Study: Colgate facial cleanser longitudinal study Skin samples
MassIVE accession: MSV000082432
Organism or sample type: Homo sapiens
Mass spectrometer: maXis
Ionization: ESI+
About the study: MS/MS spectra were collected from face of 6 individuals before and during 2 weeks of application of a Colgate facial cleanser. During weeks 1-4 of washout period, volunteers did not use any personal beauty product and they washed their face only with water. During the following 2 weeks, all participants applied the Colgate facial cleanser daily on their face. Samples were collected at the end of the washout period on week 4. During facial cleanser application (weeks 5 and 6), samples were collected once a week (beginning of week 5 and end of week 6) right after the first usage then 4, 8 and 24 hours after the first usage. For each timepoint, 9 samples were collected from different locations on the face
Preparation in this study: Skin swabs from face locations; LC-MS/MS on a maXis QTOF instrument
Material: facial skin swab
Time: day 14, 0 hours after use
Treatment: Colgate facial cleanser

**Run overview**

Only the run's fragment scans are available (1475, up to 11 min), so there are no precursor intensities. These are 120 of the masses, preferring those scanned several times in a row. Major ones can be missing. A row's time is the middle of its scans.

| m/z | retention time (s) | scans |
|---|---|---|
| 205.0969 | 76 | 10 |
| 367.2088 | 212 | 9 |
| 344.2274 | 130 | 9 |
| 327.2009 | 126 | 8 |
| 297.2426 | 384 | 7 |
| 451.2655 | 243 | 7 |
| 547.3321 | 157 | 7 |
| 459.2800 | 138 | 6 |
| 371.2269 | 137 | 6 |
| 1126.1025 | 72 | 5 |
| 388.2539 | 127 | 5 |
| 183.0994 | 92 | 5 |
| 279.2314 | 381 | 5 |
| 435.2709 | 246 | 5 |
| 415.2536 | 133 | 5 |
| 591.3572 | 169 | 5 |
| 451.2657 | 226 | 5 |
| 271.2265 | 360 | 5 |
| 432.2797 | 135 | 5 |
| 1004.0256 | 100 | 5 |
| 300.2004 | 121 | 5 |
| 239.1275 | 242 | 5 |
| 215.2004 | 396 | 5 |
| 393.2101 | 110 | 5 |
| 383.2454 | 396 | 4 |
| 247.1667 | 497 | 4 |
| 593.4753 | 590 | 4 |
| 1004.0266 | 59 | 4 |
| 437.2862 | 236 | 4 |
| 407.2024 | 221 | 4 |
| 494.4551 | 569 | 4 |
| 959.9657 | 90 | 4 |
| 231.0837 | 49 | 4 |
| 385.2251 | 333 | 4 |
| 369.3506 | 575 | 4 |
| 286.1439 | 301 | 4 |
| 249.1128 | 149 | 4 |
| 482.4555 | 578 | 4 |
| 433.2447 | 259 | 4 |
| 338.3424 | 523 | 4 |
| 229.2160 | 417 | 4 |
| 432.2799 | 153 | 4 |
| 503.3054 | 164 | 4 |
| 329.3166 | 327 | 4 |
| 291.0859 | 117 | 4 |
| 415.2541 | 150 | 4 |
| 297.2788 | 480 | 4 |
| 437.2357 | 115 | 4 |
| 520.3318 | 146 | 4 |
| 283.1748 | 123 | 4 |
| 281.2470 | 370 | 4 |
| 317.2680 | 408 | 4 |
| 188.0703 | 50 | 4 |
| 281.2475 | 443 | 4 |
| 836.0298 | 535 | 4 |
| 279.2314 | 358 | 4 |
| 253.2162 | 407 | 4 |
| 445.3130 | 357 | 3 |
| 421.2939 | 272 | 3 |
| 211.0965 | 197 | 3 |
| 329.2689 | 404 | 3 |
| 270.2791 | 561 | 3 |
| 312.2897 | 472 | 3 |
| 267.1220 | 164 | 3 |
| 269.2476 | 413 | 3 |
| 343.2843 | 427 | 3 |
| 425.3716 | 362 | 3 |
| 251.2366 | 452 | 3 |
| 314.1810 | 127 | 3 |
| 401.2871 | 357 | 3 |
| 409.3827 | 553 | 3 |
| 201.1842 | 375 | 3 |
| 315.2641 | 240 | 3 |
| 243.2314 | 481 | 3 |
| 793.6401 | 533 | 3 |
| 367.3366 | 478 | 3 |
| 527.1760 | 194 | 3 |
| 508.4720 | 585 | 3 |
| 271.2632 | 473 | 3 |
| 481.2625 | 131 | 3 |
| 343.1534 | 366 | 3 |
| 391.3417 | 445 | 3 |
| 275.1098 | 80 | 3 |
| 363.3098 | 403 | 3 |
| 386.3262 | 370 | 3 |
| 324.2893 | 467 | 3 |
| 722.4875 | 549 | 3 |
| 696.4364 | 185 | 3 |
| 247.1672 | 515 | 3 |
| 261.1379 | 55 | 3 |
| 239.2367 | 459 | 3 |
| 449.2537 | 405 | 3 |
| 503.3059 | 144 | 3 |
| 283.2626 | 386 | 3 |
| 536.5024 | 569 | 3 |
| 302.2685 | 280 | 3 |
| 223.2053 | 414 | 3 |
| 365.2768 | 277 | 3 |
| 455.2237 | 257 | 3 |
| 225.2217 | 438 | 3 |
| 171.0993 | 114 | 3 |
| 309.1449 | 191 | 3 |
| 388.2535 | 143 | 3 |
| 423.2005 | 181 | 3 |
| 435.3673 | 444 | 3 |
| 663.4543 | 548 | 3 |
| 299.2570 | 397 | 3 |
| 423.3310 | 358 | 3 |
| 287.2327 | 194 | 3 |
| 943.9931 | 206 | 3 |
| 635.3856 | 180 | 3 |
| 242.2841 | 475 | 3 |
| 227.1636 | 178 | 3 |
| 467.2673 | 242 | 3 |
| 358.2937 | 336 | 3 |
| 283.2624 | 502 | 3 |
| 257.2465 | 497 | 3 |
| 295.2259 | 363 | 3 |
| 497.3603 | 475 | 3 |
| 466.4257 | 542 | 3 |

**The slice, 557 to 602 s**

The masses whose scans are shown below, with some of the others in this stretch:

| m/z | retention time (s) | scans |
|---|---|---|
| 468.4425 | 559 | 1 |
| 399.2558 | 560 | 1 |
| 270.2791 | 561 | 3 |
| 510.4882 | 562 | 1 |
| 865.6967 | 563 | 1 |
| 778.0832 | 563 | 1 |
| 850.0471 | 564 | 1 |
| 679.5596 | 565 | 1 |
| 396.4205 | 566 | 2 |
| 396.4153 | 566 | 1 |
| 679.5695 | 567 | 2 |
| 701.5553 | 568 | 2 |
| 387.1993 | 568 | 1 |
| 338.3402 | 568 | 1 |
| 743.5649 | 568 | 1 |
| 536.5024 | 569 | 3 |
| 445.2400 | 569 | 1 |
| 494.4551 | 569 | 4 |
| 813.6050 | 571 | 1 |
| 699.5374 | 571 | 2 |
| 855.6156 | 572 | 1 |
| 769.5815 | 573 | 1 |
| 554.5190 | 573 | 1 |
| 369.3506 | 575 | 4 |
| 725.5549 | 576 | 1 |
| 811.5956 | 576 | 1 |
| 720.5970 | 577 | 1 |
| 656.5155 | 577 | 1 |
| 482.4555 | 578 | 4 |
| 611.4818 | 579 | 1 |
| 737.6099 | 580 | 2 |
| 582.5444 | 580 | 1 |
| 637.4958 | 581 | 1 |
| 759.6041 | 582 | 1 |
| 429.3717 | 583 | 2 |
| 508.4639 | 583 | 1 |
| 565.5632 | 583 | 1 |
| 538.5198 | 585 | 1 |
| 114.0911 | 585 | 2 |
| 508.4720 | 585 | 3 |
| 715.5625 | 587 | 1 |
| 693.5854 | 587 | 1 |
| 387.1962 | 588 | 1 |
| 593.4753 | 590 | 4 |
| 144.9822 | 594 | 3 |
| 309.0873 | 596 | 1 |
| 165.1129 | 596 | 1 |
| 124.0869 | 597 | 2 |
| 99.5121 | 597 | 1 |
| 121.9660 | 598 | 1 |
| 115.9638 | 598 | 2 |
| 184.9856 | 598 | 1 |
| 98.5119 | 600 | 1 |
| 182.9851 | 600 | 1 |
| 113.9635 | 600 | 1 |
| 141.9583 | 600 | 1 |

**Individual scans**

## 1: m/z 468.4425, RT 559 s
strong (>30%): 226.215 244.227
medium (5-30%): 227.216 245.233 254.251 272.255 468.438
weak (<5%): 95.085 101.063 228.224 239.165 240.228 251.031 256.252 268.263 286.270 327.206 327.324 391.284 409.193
Ion formula probably C29H58NO3+. This scan alone may not settle the call. Confidence 0.86.
Peak formulas, by exact mass: m/z 226.215 C14H28NO+; m/z 239.165 C14H23O3+; m/z 244.227 C14H30NO2+; m/z 468.438 precursor

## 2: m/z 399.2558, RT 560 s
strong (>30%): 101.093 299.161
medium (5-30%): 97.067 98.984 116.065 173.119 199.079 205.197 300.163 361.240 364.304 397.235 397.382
Ion formula probably C25H35O4+. This scan alone may not settle the call. Some main peaks are unassigned, so the spectrum may be mixed.

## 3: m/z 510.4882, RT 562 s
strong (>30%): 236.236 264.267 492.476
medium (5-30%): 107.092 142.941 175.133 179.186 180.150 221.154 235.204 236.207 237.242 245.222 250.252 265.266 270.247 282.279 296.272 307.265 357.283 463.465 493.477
Level 3: Cer 32:1;O2 | C32H63NO3 | [M+H]+.
Peak formulas, by exact mass: m/z 175.133 C9H19O3+; m/z 221.154 C14H21O2+; m/z 235.204 C16H27O+; m/z 236.236 C16H30N+; m/z 250.252 C17H32N+; m/z 264.267 C18H34N+; m/z 282.279 C18H36NO+; m/z 492.476 C32H62NO2+ (loss of H2O)

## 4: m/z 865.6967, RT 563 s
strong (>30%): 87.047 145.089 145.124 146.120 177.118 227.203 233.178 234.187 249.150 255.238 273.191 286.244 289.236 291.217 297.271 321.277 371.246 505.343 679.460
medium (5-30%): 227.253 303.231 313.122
Ion formula probably C48H97O12+. Some main peaks are unassigned, so the spectrum may be mixed.

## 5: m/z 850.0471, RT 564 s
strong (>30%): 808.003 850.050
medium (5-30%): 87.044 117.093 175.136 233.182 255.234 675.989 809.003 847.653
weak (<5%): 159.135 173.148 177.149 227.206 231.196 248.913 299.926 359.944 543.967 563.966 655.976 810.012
Precursor loses C3H6 to 808.003. Low-mass fragments fit 87.044 C4H7O2+.

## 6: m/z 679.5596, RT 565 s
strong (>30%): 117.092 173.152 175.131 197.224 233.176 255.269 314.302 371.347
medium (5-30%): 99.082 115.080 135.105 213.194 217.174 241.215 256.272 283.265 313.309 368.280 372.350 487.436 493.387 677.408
Low-mass fragments fit 117.092 C6H13O2+, 99.082 C6H11O+.

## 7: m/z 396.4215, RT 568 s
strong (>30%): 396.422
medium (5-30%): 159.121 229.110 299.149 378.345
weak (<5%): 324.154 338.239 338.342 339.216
Ion formula probably C26H54NO+. This scan alone may not settle the call.

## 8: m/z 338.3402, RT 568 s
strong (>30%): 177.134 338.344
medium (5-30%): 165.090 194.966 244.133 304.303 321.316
Ion formula C22H44NO+; adduct and structure open. This scan alone may not settle the call.

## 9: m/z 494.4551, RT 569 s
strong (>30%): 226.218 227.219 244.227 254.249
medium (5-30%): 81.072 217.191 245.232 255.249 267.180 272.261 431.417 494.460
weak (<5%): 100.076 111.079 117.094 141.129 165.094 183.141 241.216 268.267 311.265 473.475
Ion formula probably C31H60NO3+. This scan alone may not settle the call. Confidence 0.79.
Peak formulas, by exact mass: m/z 100.076 C5H10NO+; m/z 226.218 C14H28NO+; m/z 241.216 C15H29O2+; m/z 244.227 C14H30NO2+; m/z 254.249 C16H32NO+; m/z 494.460 precursor

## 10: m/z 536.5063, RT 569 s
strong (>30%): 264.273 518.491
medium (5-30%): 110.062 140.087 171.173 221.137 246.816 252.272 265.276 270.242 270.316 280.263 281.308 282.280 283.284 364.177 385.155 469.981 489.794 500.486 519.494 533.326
Ion formula probably C34H66NO3+. Some main peaks are unassigned, so the spectrum may be mixed.

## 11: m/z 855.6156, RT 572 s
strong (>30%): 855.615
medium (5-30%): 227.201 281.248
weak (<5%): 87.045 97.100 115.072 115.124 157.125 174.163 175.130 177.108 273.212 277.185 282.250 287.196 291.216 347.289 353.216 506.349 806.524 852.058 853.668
Low-mass fragments fit 115.124 C6H15N2+, 97.100 C7H13+, 87.045 C4H7O2+.

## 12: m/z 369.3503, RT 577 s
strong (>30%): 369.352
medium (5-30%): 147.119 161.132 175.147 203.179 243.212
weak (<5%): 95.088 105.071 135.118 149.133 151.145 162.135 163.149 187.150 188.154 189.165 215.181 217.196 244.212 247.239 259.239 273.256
Ion formula C27H45+; adduct and structure open. Confidence 0.98.
Peak formulas, by exact mass: m/z 135.118 C10H15+; m/z 149.133 C11H17+; m/z 161.132 C12H17+; m/z 175.147 C13H19+; m/z 189.165 C14H21+; m/z 203.179 C15H23+; m/z 215.181 C16H23+; m/z 217.196 C16H25+; m/z 243.212 C18H27+; m/z 273.256 C20H33+ (loss of C7H12); m/z 369.352 precursor
Structure candidates, most likely first: 5beta-cholestane-3alpha,7alpha-diol, CC(C)CCCC(C)C1CCC2C3C(O)CC4CC(O)CCC4(C)C3CCC12C as [M+H-2H2O]+: 0.04; CCCCCCC(C)C1CCC2C3CC=C4CC(O)CCC4(C)C3CCC12C as [M+H-H2O]+: 0.04; Cholesterol, CC(C)CCCC(C)C1CCC2C3CC=C4CC(O)CCC4(C)C3CCC12C as [M+H-H2O]+: 0.03; not listed: 0.89

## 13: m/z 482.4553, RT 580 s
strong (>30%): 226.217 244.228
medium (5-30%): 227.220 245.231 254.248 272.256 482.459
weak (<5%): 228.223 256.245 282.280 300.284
C30H60NO3+; most likely C30H59NO3 as [M+H]+. No structure assigned. Confidence 0.99. Likely class: Fatty Acyls.
Peak formulas, by exact mass: m/z 226.217 C14H28NO+; m/z 244.228 C14H30NO2+; m/z 254.248 C16H32NO+; m/z 272.256 C16H34NO2+; m/z 282.280 C18H36NO+; m/z 482.459 precursor
Structure candidates for C30H59NO3 [M+H]+, most likely first: CCCCCCCCCCCCCCCC(=O)OCCNC(=O)CCCCCCCCCCC (in silico): 0.16; not listed: 0.84

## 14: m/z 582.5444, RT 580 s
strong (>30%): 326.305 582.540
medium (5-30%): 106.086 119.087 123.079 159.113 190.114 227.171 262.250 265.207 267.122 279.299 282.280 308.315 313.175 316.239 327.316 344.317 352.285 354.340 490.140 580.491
Ion formula C36H72NO4+; adduct and structure open. Confidence 0.96.
Peak formulas, by exact mass: m/z 106.086 C4H12NO2+; m/z 123.079 C8H11O+; m/z 282.280 C18H36NO+; m/z 326.305 C20H40NO2+; m/z 344.317 C20H42NO3+; m/z 582.540 precursor

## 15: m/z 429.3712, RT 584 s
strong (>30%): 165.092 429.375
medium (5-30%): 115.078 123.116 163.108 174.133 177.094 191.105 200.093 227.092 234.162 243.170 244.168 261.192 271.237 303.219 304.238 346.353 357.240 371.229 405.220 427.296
Ion formula C29H49O2+; adduct and structure open.

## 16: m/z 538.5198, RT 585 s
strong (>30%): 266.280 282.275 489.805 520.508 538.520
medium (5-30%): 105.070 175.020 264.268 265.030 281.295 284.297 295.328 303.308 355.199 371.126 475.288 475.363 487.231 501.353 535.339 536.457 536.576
Ion formula probably C34H68NO3+. Some main peaks are unassigned, so the spectrum may be mixed.

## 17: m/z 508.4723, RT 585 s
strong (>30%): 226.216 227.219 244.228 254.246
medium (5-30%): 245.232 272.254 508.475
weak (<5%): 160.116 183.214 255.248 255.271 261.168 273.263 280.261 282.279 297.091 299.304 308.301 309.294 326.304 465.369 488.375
Probably Cer 32:2;O2, C32H61NO3, as [M+H]+. Confidence 0.90.
Peak formulas, by exact mass: m/z 226.216 C14H28NO+; m/z 244.228 C14H30NO2+; m/z 254.246 C16H32NO+; m/z 326.304 C20H40NO2+; m/z 508.475 precursor

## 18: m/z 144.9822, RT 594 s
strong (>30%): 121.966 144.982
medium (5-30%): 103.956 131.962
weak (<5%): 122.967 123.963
Ion formula probably C5H2N2NaS+. This scan alone may not settle the call. Some main peaks are unassigned, so the spectrum may be mixed.

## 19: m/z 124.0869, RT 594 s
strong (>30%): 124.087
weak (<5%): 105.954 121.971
Ion formula probably C6H10N3+. This scan alone may not settle the call.

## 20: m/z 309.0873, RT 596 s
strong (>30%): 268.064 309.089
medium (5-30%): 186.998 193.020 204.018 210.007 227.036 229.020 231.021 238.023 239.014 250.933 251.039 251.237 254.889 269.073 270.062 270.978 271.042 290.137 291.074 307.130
Ion formula probably C17H14ClN4+. This scan alone may not settle the call. Confidence 0.82.
Peak formulas, by exact mass: m/z 227.036 C13H8ClN2+ (loss of C4H6N2); m/z 268.064 C15H11ClN3+ (loss of C2H3N); m/z 309.089 precursor

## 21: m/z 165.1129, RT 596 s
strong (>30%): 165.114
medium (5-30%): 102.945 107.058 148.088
Ion formula probably C8H13N4+. This scan alone may not settle the call.

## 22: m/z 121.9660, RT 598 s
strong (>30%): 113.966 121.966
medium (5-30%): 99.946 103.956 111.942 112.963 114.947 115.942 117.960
Reads as inorganic or metal-containing ion. This scan alone may not settle the call. Confidence 0.69.

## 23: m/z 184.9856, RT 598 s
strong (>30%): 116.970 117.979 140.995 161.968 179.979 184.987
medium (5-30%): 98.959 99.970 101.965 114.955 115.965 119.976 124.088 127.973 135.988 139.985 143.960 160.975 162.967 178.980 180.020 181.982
Reads as inorganic or metal-containing ion. Confidence 0.80.

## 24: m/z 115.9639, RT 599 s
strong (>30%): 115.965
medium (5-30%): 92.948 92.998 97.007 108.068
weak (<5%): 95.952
Reads as inorganic or metal-containing ion. This scan alone may not settle the call. Confidence 0.76.

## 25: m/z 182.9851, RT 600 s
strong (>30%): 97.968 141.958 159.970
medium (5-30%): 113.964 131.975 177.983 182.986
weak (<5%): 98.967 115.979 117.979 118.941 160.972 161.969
Reads as inorganic or metal-containing ion. Confidence 0.80.

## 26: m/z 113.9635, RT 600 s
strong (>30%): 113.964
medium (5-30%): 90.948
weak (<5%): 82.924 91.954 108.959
Reads as iron adduct ion (FeC2H4NO+). This scan alone may not settle the call. Confidence 0.93.

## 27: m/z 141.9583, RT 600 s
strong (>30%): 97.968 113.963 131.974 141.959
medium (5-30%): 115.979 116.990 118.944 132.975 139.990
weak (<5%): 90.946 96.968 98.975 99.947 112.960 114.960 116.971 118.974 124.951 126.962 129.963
Reads as inorganic or metal-containing ion. Confidence 0.80.

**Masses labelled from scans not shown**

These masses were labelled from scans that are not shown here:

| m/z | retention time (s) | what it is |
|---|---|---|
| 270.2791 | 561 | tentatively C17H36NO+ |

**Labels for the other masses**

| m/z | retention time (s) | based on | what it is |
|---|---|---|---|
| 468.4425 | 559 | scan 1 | tentatively C29H58NO3+ |
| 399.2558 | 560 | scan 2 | tentatively C25H35O4+ (the spectrum may be mixed) |
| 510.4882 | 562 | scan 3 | Cer 32:1;O2, C32H63NO3 [M+H]+ |
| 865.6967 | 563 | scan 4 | tentatively C48H97O12+ (the spectrum may be mixed) |
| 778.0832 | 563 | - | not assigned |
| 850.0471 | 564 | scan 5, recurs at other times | not assigned (perhaps background, or a peak's tail) |
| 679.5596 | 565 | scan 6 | not assigned |
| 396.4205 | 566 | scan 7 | tentatively C26H54NO+ |
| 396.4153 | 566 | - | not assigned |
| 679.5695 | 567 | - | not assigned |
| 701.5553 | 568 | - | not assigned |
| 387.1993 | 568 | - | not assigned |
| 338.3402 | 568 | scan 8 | probably C22H44NO+ |
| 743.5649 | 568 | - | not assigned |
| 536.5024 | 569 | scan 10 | tentatively C34H66NO3+ (the spectrum may be mixed) |
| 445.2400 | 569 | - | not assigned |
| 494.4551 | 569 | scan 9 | tentatively C31H60NO3+ |
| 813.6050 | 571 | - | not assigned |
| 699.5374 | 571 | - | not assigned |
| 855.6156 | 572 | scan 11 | not assigned |
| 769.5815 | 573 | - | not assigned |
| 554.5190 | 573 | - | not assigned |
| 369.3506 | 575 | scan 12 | C27H45+ |
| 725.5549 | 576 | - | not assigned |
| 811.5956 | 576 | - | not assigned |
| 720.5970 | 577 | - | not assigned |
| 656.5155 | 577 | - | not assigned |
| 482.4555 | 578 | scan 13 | probably C30H59NO3 [M+H]+ |
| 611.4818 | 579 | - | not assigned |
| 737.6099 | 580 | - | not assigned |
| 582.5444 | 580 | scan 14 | C36H72NO4+ |
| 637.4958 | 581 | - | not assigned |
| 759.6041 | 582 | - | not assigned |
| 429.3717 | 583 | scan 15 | probably C29H49O2+ |
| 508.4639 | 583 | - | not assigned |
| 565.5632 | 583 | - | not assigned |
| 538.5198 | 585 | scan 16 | tentatively C34H68NO3+ (the spectrum may be mixed) |
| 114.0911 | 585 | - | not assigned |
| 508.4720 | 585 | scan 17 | likely Cer 32:2;O2, C32H61NO3 [M+H]+ |
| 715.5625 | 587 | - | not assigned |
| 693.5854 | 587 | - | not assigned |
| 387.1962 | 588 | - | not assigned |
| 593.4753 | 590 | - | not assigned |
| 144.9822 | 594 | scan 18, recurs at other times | tentatively C5H2N2NaS+ (the spectrum may be mixed) (perhaps background, or a peak's tail) |
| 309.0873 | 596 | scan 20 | tentatively C17H14ClN4+ |
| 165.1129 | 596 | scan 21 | tentatively C8H13N4+ |
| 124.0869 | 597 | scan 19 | tentatively C6H10N3+ |
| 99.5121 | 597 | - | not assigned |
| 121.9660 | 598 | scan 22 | probably an inorganic or metal-containing ion |
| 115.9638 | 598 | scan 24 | probably an inorganic or metal-containing ion |
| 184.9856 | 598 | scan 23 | probably an inorganic or metal-containing ion |
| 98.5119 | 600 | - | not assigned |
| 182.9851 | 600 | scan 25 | probably an inorganic or metal-containing ion |
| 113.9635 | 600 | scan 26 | probably an iron adduct ion |
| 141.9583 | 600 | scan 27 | probably an inorganic or metal-containing ion |